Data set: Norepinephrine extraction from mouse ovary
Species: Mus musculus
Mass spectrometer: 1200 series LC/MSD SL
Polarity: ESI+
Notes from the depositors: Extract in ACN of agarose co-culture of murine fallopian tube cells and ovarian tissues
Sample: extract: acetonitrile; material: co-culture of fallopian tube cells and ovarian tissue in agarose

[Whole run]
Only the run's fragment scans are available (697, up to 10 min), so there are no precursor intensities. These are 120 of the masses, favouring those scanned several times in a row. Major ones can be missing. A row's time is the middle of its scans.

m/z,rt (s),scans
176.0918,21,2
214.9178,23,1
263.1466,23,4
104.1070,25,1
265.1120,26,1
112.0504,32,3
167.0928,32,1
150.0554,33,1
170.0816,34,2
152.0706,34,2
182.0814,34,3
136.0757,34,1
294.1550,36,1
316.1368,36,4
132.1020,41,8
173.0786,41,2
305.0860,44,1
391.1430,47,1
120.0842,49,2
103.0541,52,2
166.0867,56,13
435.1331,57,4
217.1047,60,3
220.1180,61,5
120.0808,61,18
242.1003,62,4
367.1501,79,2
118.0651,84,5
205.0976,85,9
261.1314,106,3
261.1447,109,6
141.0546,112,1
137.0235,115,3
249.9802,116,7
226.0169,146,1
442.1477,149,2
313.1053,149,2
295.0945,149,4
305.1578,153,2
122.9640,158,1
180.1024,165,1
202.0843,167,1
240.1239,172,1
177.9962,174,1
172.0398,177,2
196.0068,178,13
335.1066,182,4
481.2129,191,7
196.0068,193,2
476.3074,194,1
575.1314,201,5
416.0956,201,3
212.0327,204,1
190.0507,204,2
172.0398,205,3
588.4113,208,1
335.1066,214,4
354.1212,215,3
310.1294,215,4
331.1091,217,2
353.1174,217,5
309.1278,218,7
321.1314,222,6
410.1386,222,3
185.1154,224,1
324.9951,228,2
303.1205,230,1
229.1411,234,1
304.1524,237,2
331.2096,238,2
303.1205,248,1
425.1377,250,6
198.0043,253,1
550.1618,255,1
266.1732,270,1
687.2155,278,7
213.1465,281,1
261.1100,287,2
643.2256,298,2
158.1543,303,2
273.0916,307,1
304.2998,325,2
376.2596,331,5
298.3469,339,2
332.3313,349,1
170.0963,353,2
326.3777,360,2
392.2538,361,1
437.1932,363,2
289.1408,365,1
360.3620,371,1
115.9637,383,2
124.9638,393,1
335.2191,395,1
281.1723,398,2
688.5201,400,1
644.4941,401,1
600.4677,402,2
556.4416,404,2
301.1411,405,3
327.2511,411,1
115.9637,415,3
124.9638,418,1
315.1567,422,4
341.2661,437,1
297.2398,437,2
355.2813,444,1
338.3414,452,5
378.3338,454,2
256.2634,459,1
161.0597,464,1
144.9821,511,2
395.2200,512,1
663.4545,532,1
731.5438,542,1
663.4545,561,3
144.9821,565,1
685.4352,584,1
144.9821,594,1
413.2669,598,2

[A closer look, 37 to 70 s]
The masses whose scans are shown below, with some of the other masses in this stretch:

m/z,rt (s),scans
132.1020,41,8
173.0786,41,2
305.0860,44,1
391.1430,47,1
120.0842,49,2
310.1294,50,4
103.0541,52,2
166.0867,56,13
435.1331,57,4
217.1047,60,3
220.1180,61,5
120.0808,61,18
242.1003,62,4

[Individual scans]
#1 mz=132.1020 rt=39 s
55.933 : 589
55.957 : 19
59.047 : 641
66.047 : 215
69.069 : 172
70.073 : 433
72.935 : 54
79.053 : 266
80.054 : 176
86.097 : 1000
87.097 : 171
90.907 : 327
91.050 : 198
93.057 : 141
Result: Ion formula C6H14NO2+; adduct and structure open. May be an in-source fragment. Some main peaks are unassigned, so the spectrum may be mixed.

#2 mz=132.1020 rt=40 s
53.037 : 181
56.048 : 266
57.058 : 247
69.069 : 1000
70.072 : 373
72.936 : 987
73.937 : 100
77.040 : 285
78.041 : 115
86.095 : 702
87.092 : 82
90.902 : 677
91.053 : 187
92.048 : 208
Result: C6H14NO2+; most likely C6H13NO2 as [M+H]+. No structure assigned. Some main peaks are unassigned, so the spectrum may be mixed.

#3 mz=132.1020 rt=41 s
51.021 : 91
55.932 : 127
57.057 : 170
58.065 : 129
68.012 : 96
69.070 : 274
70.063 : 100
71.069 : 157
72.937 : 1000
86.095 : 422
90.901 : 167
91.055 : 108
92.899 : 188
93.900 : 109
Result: Ion formula C6H14NO2+; adduct and structure open. Some main peaks are unassigned, so the spectrum may be mixed.

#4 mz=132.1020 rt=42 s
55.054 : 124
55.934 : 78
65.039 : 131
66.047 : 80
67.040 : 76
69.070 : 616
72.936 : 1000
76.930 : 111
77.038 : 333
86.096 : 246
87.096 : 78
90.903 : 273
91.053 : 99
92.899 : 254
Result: C6H14NO2+; most likely C6H13NO2 as [M+H]+. No structure assigned. Some main peaks are unassigned, so the spectrum may be mixed.

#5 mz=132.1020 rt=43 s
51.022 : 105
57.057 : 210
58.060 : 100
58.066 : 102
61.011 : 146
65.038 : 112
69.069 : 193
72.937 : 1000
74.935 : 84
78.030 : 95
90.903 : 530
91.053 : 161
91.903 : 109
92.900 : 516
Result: C6H14NO2+; most likely C6H13NO2 as [M+H]+. No structure assigned. Some main peaks are unassigned, so the spectrum may be mixed.

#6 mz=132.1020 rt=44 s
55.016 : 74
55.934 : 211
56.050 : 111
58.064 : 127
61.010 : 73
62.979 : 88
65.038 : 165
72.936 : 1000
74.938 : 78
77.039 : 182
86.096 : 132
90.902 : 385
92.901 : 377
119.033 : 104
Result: C6H14NO2+; most likely C6H13NO2 as [M+H]+. No structure assigned. Some main peaks are unassigned, so the spectrum may be mixed.

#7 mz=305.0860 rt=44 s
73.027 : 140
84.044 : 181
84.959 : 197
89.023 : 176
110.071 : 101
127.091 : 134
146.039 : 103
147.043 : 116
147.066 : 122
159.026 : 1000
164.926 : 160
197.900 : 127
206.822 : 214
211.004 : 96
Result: Low-mass fragments fit 89.023 C3H5O3+, 84.044 C4H6NO+. No confident formula. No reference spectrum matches.

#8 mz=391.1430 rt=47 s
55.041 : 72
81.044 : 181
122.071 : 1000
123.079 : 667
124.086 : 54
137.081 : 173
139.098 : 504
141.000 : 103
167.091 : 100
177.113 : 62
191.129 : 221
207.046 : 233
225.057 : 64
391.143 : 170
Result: Low-mass fragments fit 81.044 C4H5N2+. Formula candidates: C18H23N4O4S+ 0.35. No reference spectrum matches.

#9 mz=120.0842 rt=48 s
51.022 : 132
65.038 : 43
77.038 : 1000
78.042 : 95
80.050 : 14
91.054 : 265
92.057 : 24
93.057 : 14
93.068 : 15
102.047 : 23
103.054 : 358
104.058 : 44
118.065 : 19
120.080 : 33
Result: Tentative composition C5H14NS+. This spectrum alone may not be enough to confirm it. Some main peaks are unassigned, so the spectrum may be mixed.

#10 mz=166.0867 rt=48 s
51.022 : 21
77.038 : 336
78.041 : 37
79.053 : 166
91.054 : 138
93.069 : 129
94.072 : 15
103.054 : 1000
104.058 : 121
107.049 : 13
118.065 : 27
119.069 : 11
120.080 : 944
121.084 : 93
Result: Level 2: Phenylalanine | C9H11NO2 | [M+H]+ | NC(Cc1ccccc1)C(=O)O. Belongs to Organic acids and derivatives > Carboxylic acids and derivatives.
Assigned peaks:
  77.038 C6H5+ phenyl
  79.053 C6H7+ (loss of C3H5NO2)
  91.054 C7H7+ benzyl/tropylium
  93.069 C7H9+ (loss of C2H3NO2)
  103.054 C8H7+ (loss of CH5NO2)
  107.049 C7H7O+ (loss of C2H5NO)
  118.065 C8H8N+ (loss of CH4O2)
  120.080 C8H10N+ phenylalanine immonium

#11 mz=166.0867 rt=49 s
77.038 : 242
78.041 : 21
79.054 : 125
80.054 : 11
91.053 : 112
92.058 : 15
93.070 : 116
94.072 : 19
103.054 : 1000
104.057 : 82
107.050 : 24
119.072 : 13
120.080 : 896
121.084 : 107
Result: Phenylalanine, C9H11NO2, [M+H]+, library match (level 2). SMILES NC(Cc1ccccc1)C(=O)O. Class: Organic acids and derivatives / Carboxylic acids and derivatives.
Assigned peaks:
  77.038 C6H5+ phenyl
  79.054 C6H7+ (loss of C3H5NO2)
  91.053 C7H7+ benzyl/tropylium
  93.070 C7H9+ (loss of C2H3NO2)
  103.054 C8H7+ (loss of CH5NO2)
  107.050 C7H7O+ (loss of C2H5NO)
  120.080 C8H10N+ phenylalanine immonium

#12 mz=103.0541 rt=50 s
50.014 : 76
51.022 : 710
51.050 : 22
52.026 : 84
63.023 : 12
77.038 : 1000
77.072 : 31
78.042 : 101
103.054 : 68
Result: Ion formula C8H7+; adduct and structure open.
Assigned peaks:
  51.022 C4H3+ (loss of C4H4)
  77.038 C6H5+ (loss of C2H2)
  103.054 C8H7+ (precursor)

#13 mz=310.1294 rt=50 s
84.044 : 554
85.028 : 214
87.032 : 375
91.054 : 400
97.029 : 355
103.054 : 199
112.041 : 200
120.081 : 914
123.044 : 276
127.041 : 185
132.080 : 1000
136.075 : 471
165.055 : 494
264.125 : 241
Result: Ion formula C15H20NO6+; adduct and structure open. Class: Carboxylic acids and derivatives.
Assigned peaks:
  84.044 C4H6NO+
  85.028 C4H5O2+
  91.054 C7H7+
  97.029 C5H5O2+
  103.054 C8H7+
  120.081 C8H10N+
  123.044 C7H7O2+
  127.041 C9H5N+•
  132.080 C9H10N+
  136.075 C8H10NO+
  165.055 C9H9O3+
Candidates for C15H21NO7 [M+H-H2O]+, with the chance of each:
  0.27 O=CC(NC(Cc1ccccc1)C(=O)O)C(O)C(O)C(O)CO
  0.73 none of these

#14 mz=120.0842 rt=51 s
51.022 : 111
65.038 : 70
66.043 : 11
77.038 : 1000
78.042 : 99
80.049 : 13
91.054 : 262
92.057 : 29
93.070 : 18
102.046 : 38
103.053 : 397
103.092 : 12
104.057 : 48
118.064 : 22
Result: Tentative composition C5H14NS+. This spectrum alone may not be enough to confirm it. Some main peaks are unassigned, so the spectrum may be mixed.

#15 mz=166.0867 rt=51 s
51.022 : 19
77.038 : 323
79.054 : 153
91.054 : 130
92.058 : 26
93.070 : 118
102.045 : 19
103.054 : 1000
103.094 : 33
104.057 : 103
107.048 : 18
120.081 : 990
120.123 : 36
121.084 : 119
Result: Phenylalanine, C9H11NO2, [M+H]+, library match (level 2). SMILES C(N)(Cc1ccccc1)C(=O)O. Belongs to Carboxylic acids and derivatives.
Assigned peaks:
  77.038 C6H5+ phenyl
  79.054 C6H7+ (loss of C3H5NO2)
  91.054 C7H7+ benzyl/tropylium
  93.070 C7H9+ (loss of C2H3NO2)
  103.054 C8H7+ (loss of CH5NO2)
  107.048 C7H7O+ (loss of C2H5NO)
  120.081 C8H10N+ phenylalanine immonium

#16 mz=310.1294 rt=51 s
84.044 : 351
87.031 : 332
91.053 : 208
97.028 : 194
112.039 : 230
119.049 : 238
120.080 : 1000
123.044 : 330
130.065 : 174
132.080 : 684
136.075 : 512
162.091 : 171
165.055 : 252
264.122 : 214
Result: Ion formula C15H20NO6+; adduct and structure open. Class: Carboxylic acids and derivatives.
Assigned peaks:
  84.044 C4H6NO+
  97.028 C5H5O2+
  112.039 C5H6NO2+
  119.049 C8H7O+
  120.080 C8H10N+
  123.044 C7H7O2+
  130.065 C9H8N+
  132.080 C9H10N+
  136.075 C8H10NO+
  162.091 C10H12NO+
  165.055 C9H9O3+
  264.122 C14H18NO4+ (loss of CH2O2)
Candidates for C15H21NO7 [M+H-H2O]+, with the chance of each:
  0.27 O=CC(NC(Cc1ccccc1)C(=O)O)C(O)C(O)C(O)CO
  0.73 none of these

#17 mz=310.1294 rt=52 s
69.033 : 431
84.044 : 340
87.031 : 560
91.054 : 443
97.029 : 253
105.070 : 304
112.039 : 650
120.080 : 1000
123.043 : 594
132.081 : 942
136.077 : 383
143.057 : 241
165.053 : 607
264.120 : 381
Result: Ion formula C15H20NO6+; adduct and structure open. Class: Carboxylic acids and derivatives.
Assigned peaks:
  69.033 C4H5O+
  84.044 C4H6NO+
  91.054 C7H7+
  97.029 C5H5O2+
  105.070 C8H9+
  112.039 C5H6NO2+
  120.080 C8H10N+
  123.043 C7H7O2+
  132.081 C9H10N+
  136.077 C8H10NO+
  165.053 C9H9O3+
Candidates for C15H21NO7 [M+H-H2O]+, with the chance of each:
  0.27 O=CC(NC(Cc1ccccc1)C(=O)O)C(O)C(O)C(O)CO
  0.73 none of these

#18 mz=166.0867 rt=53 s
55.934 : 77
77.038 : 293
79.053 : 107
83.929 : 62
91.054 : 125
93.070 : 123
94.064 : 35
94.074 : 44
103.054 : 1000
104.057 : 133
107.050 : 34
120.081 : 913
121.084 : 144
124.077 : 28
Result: C9H11NO2, seen as [M+H]+. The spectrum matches Phenylalanine, c1cccc(CC(N)C(=O)O)c1 (MSI level 2). Isomers are not excluded. (Organic acids and derivatives / Carboxylic acids and derivatives).
Assigned peaks:
  77.038 C6H5+ phenyl
  79.053 C6H7+ (loss of C3H5NO2)
  91.054 C7H7+ benzyl/tropylium
  93.070 C7H9+ (loss of C2H3NO2)
  103.054 C8H7+ (loss of CH5NO2)
  107.050 C7H7O+ (loss of C2H5NO)
  120.081 C8H10N+ phenylalanine immonium

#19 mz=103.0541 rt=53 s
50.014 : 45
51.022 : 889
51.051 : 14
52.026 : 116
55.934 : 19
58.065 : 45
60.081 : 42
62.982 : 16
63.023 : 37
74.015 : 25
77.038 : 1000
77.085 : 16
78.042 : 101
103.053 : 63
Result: Ion formula C8H7+; adduct and structure open.
Assigned peaks:
  51.022 C4H3+ (loss of C4H4)
  77.038 C6H5+ (loss of C2H2)
  103.053 C8H7+ (precursor)

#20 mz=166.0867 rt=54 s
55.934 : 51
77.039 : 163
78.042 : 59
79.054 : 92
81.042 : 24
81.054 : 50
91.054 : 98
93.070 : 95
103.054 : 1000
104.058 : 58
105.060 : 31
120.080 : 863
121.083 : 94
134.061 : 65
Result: Putatively Phenylalanine (C9H11NO2, [M+H]+): NC(Cc1ccccc1)C(=O)O. Belongs to Carboxylic acids and derivatives.
Assigned peaks:
  79.054 C6H7+ (loss of C3H5NO2)
  91.054 C7H7+ benzyl/tropylium
  93.070 C7H9+ (loss of C2H3NO2)
  103.054 C8H7+ (loss of CH5NO2)
  120.080 C8H10N+ phenylalanine immonium

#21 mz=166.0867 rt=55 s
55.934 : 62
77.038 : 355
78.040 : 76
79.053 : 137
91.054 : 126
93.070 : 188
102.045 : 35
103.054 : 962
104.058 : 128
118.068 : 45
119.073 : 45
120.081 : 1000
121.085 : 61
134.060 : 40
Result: [M+H]+ of Phenylalanine (C9H11NO2); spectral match. NC(Cc1ccccc1)C(=O)O. Class: Carboxylic acids and derivatives.
Assigned peaks:
  77.038 C6H5+ phenyl
  79.053 C6H7+ (loss of C3H5NO2)
  91.054 C7H7+ benzyl/tropylium
  93.070 C7H9+ (loss of C2H3NO2)
  103.054 C8H7+ (loss of CH5NO2)
  120.081 C8H10N+ phenylalanine immonium

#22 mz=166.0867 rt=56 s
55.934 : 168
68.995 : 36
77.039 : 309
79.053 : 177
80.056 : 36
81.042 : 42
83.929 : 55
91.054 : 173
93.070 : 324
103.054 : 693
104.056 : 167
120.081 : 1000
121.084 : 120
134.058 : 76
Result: [M+H]+ of C9H11NO2. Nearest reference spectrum Phenylalanine, c1ccc(CC(N)C(=O)O)cc1; the fit is partial, so an isomer is as likely. Class: Organic acids and derivatives > Carboxylic acids and derivatives.
Assigned peaks:
  77.039 C6H5+ (loss of C3H7NO2)
  79.053 C6H7+ (loss of C3H5NO2)
  91.054 C7H7+ (loss of C2H5NO2)
  93.070 C7H9+ (loss of C2H3NO2)
  103.054 C8H7+ (loss of CH5NO2)
  120.081 C8H10N+ (loss of CH2O2)

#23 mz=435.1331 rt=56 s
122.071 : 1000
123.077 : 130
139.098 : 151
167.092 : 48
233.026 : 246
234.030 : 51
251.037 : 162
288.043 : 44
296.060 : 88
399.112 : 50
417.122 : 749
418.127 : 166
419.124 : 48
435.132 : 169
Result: Tentative composition C19H23N4O6S+.
Assigned peaks:
  122.071 C6H8N3+
  139.098 C6H11N4+
  233.026 C12H9O3S+
  251.037 C12H11O4S+
  288.043 C13H10N3O3S+
  296.060 C13H14NO5S+
  399.112 C19H19N4O4S+ (loss of 2 H2O)
  417.122 C19H21N4O5S+ (loss of H2O)
  435.132 C19H23N4O6S+ (precursor)

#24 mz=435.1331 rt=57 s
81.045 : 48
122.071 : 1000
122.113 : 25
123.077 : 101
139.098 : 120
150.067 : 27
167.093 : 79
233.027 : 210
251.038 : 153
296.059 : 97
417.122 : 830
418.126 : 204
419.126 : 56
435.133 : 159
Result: Tentative composition C19H23N4O6S+.
Assigned peaks:
  81.045 C4H5N2+
  122.071 C6H8N3+
  139.098 C6H11N4+
  167.093 C7H11N4O+
  233.027 C12H9O3S+
  251.038 C12H11O4S+
  296.059 C13H14NO5S+
  417.122 C19H21N4O5S+ (loss of H2O)
  435.133 C19H23N4O6S+ (precursor)

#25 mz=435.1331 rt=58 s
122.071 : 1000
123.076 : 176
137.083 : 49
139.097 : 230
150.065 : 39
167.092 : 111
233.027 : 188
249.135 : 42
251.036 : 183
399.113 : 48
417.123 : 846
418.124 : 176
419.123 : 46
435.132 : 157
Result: C19H23N4O6S+; most likely C19H22N4O6S as [M+H]+. No structure assigned.
Assigned peaks:
  122.071 C6H8N3+
  139.097 C6H11N4+
  233.027 C12H9O3S+
  249.135 C12H17N4O2+
  251.036 C12H11O4S+
  399.113 C19H19N4O4S+ (loss of 2 H2O)
  417.123 C19H21N4O5S+ (loss of H2O)
  435.132 C19H23N4O6S+ (precursor)

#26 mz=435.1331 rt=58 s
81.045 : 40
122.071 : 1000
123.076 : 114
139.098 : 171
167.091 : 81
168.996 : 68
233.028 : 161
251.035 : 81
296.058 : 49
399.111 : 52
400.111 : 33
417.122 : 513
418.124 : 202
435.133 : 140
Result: C19H23N4O6S+; most likely C19H22N4O6S as [M+H]+. No structure assigned.
Assigned peaks:
  81.045 C4H5N2+
  122.071 C6H8N3+
  139.098 C6H11N4+
  167.091 C6H15O5+
  168.996 C7H5O3S+
  233.028 C12H9O3S+
  296.058 C13H14NO5S+
  399.111 C19H19N4O4S+ (loss of 2 H2O)
  417.122 C19H21N4O5S+ (loss of H2O)
  435.133 C19H23N4O6S+ (precursor)

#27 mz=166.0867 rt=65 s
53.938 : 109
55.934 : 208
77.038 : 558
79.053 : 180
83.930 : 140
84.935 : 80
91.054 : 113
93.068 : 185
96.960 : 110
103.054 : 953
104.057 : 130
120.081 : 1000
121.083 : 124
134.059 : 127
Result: [M+H]+ of C9H11NO2, probably Phenylalanine, NC(Cc1ccccc1)C(=O)O.
Assigned peaks:
  77.038 C6H5+ phenyl
  79.053 C6H7+ (loss of C3H5NO2)
  91.054 C7H7+ benzyl/tropylium
  103.054 C8H7+ (loss of CH5NO2)
  120.081 C8H10N+ phenylalanine immonium
  134.059 C8H8NO+ (loss of CH4O)
Candidates for C9H11NO2 [M+H]+, with the chance of each:
  0.77 Phenylalanine, NC(Cc1ccccc1)C(=O)O
  0.06 2-amino-2-cyclohepta-2,4,6-trien-1-ylacetic acid, NC(C(=O)O)C1C=CC=CC=C1
  0.17 none of these

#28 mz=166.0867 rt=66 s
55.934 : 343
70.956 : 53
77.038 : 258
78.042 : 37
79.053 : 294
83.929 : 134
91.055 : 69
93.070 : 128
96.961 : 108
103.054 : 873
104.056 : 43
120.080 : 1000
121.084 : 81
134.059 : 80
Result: [M+H]+ of C9H11NO2, probably Phenylalanine, NC(Cc1ccccc1)C(=O)O.
Assigned peaks:
  77.038 C6H5+ phenyl
  79.053 C6H7+ (loss of C3H5NO2)
  91.055 C7H7+ benzyl/tropylium
  93.070 C7H9+ (loss of C2H3NO2)
  103.054 C8H7+ (loss of CH5NO2)
  120.080 C8H10N+ phenylalanine immonium
  134.059 C8H8NO+ (loss of CH4O)
Candidates for C9H11NO2 [M+H]+, with the chance of each:
  0.76 Phenylalanine, NC(Cc1ccccc1)C(=O)O
  0.06 2-amino-2-cyclohepta-2,4,6-trien-1-ylacetic acid, NC(C(=O)O)C1C=CC=CC=C1
  0.18 none of these

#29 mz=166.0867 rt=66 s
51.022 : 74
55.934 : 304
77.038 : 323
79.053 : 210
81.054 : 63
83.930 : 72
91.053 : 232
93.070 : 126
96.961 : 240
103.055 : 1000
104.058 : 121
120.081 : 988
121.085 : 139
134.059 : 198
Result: [M+H]+ of C9H11NO2, probably Phenylalanine, NC(Cc1ccccc1)C(=O)O.
Assigned peaks:
  51.022 C4H3+
  77.038 C6H5+ phenyl
  79.053 C6H7+ (loss of C3H5NO2)
  93.070 C7H9+ (loss of C2H3NO2)
  103.055 C8H7+ (loss of CH5NO2)
  120.081 C8H10N+ phenylalanine immonium
  134.059 C8H8NO+ (loss of CH4O)
Candidates for C9H11NO2 [M+H]+, with the chance of each:
  0.76 Phenylalanine, NC(Cc1ccccc1)C(=O)O
  0.06 2-amino-2-cyclohepta-2,4,6-trien-1-ylacetic acid, NC(C(=O)O)C1C=CC=CC=C1
  0.18 none of these

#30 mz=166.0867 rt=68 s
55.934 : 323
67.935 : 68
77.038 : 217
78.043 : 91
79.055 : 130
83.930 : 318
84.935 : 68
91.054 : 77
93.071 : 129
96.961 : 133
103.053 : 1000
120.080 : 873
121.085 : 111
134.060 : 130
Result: C9H12NO2+; most likely C9H11NO2 as [M+H]+. No structure assigned.
Assigned peaks:
  77.038 C6H5+ (loss of C3H7NO2)
  79.055 C6H7+ (loss of C3H5NO2)
  91.054 C7H7+ (loss of C2H5NO2)
  103.053 C8H7+ (loss of CH5NO2)
  120.080 C8H10N+ (loss of CH2O2)
  134.060 C8H8NO+ (loss of CH4O)
Candidates for C9H11NO2 [M+H]+, with the chance of each:
  0.38 Phenylalanine, NC(Cc1ccccc1)C(=O)O
  0.62 none of these

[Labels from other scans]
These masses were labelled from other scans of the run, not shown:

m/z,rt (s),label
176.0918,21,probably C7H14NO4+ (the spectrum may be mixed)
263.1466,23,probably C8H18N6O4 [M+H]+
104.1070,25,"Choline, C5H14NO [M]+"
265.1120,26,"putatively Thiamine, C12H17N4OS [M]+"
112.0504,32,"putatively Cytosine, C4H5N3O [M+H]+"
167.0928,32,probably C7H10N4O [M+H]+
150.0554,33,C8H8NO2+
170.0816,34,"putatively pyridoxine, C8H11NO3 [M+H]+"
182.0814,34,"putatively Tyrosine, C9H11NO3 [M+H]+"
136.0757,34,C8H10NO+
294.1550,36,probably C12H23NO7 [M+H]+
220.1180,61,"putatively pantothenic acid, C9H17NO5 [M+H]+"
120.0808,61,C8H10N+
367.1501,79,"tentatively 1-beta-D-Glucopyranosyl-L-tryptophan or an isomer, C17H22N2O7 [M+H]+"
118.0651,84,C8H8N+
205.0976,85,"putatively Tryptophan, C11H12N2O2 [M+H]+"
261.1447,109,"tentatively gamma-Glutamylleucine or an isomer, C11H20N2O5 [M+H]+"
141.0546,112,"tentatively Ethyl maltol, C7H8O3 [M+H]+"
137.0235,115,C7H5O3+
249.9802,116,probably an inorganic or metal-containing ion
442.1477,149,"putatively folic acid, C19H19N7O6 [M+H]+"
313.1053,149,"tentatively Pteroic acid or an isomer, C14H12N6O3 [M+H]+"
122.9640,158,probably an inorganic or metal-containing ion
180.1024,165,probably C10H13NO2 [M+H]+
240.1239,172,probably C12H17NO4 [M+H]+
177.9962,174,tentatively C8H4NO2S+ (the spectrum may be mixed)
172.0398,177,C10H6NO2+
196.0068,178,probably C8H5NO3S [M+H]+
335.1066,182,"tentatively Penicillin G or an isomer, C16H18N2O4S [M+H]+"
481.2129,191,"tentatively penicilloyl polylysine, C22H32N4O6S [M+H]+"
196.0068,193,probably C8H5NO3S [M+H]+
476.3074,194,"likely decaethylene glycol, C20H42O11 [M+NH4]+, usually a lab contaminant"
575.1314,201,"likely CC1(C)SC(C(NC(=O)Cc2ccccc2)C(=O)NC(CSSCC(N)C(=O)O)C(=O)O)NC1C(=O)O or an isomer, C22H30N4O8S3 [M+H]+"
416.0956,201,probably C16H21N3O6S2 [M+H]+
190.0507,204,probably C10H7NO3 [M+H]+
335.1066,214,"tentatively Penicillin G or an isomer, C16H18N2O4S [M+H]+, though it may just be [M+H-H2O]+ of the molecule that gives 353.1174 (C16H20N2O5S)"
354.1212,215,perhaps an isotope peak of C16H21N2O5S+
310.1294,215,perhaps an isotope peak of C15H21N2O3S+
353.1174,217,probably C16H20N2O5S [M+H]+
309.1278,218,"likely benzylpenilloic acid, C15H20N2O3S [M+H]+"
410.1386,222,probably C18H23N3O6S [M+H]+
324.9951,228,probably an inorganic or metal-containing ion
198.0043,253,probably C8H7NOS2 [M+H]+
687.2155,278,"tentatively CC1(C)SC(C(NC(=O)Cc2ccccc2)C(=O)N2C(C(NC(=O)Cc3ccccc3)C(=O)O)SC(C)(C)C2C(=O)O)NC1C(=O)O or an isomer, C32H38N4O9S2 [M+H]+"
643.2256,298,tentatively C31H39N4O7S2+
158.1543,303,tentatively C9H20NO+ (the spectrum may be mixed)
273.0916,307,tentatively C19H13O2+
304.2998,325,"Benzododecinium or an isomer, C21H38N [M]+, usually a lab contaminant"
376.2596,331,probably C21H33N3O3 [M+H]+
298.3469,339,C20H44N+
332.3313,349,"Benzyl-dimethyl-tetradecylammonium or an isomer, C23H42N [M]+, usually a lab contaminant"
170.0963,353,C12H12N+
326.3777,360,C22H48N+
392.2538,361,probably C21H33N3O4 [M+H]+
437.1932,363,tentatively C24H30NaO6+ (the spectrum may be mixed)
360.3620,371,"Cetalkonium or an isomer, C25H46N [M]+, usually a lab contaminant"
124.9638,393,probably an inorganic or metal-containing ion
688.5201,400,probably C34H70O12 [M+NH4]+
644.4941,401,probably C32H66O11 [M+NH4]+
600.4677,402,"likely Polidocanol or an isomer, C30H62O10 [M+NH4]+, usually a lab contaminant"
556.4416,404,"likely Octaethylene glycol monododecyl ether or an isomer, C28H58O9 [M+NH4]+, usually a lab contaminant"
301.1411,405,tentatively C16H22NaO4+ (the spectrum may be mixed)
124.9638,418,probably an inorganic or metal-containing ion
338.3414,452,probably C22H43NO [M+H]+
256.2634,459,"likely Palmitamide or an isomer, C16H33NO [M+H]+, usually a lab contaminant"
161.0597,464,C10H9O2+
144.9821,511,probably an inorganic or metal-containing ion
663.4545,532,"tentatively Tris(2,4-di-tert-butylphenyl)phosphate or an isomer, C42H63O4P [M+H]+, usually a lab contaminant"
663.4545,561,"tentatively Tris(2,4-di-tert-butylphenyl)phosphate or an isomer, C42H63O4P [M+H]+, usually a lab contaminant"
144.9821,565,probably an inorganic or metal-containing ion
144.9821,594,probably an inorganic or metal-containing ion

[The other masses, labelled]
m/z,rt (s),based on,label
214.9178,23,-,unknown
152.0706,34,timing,probably [M+H-H2O]+ of the molecule that gives 170.0816 (putatively pyridoxine)
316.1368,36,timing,probably [M+Na]+ of the molecule that gives 294.1550 (C12H23NO7)
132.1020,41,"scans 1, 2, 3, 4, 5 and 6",probably C6H13NO2 [M+H]+ (the spectrum may be mixed)
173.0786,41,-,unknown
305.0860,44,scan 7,unknown
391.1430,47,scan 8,unknown
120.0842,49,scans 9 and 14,tentatively C5H14NS+ (the spectrum may be mixed)
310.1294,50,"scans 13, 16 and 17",C15H20NO6+
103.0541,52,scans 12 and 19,C8H7+
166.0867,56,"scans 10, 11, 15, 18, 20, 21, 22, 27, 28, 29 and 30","putatively Phenylalanine, C9H11NO2 [M+H]+"
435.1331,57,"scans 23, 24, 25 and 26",probably C19H22N4O6S [M+H]+
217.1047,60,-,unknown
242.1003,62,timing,probably [M+Na]+ of the molecule that gives 220.1180 (putatively pantothenic acid)
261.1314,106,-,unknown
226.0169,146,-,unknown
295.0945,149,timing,probably [M+H-H2O]+ of the molecule that gives 313.1053 (tentatively Pteroic acid or an isomer)
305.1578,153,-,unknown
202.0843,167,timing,probably [M+Na]+ of the molecule that gives 180.1024 (C10H13NO2)
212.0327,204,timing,probably [M+Na]+ of the molecule that gives 190.0507 (C10H7NO3)
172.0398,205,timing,probably [M+H-H2O]+ of the molecule that gives 190.0507 (C10H7NO3)
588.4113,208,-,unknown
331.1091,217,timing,probably [M+Na]+ of the molecule that gives 309.1278 (likely benzylpenilloic acid)
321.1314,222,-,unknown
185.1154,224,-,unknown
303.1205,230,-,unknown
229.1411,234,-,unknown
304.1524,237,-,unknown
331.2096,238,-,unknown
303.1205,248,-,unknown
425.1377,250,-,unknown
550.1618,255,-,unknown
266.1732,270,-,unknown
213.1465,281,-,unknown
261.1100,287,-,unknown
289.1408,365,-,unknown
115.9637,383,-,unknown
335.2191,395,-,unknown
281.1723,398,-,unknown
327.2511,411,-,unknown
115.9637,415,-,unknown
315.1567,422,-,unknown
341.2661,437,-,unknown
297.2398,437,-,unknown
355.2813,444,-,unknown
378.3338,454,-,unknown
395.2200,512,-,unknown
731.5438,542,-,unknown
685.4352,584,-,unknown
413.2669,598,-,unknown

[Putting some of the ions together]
- At 34 s, 2 masses probably come from one molecule, putatively pyridoxine (C8H11NO3): 170.0816 [M+H]+ and 152.0706 [M+H-H2O]+.
- At 36 s, 2 masses probably come from one molecule, C12H23NO7: 294.1550 [M+H]+ and 316.1368 [M+Na]+.
- At 61 s, 2 masses probably come from one molecule, putatively pantothenic acid (C9H17NO5): 220.1180 [M+H]+ and 242.1003 [M+Na]+.
- At 149 s, 2 masses probably come from one molecule, tentatively Pteroic acid or an isomer (C14H12N6O3): 313.1053 [M+H]+ and 295.0945 [M+H-H2O]+.
- At 165 s, 2 masses probably come from one molecule, C10H13NO2: 180.1024 [M+H]+ and 202.0843 [M+Na]+.
- At 204 s, 3 masses probably come from one molecule, C10H7NO3: 190.0507 [M+H]+, 212.0327 [M+Na]+ and 172.0398 [M+H-H2O]+.
- At 218 s, 2 masses probably come from one molecule, likely benzylpenilloic acid (C15H20N2O3S): 309.1278 [M+H]+ and 331.1091 [M+Na]+.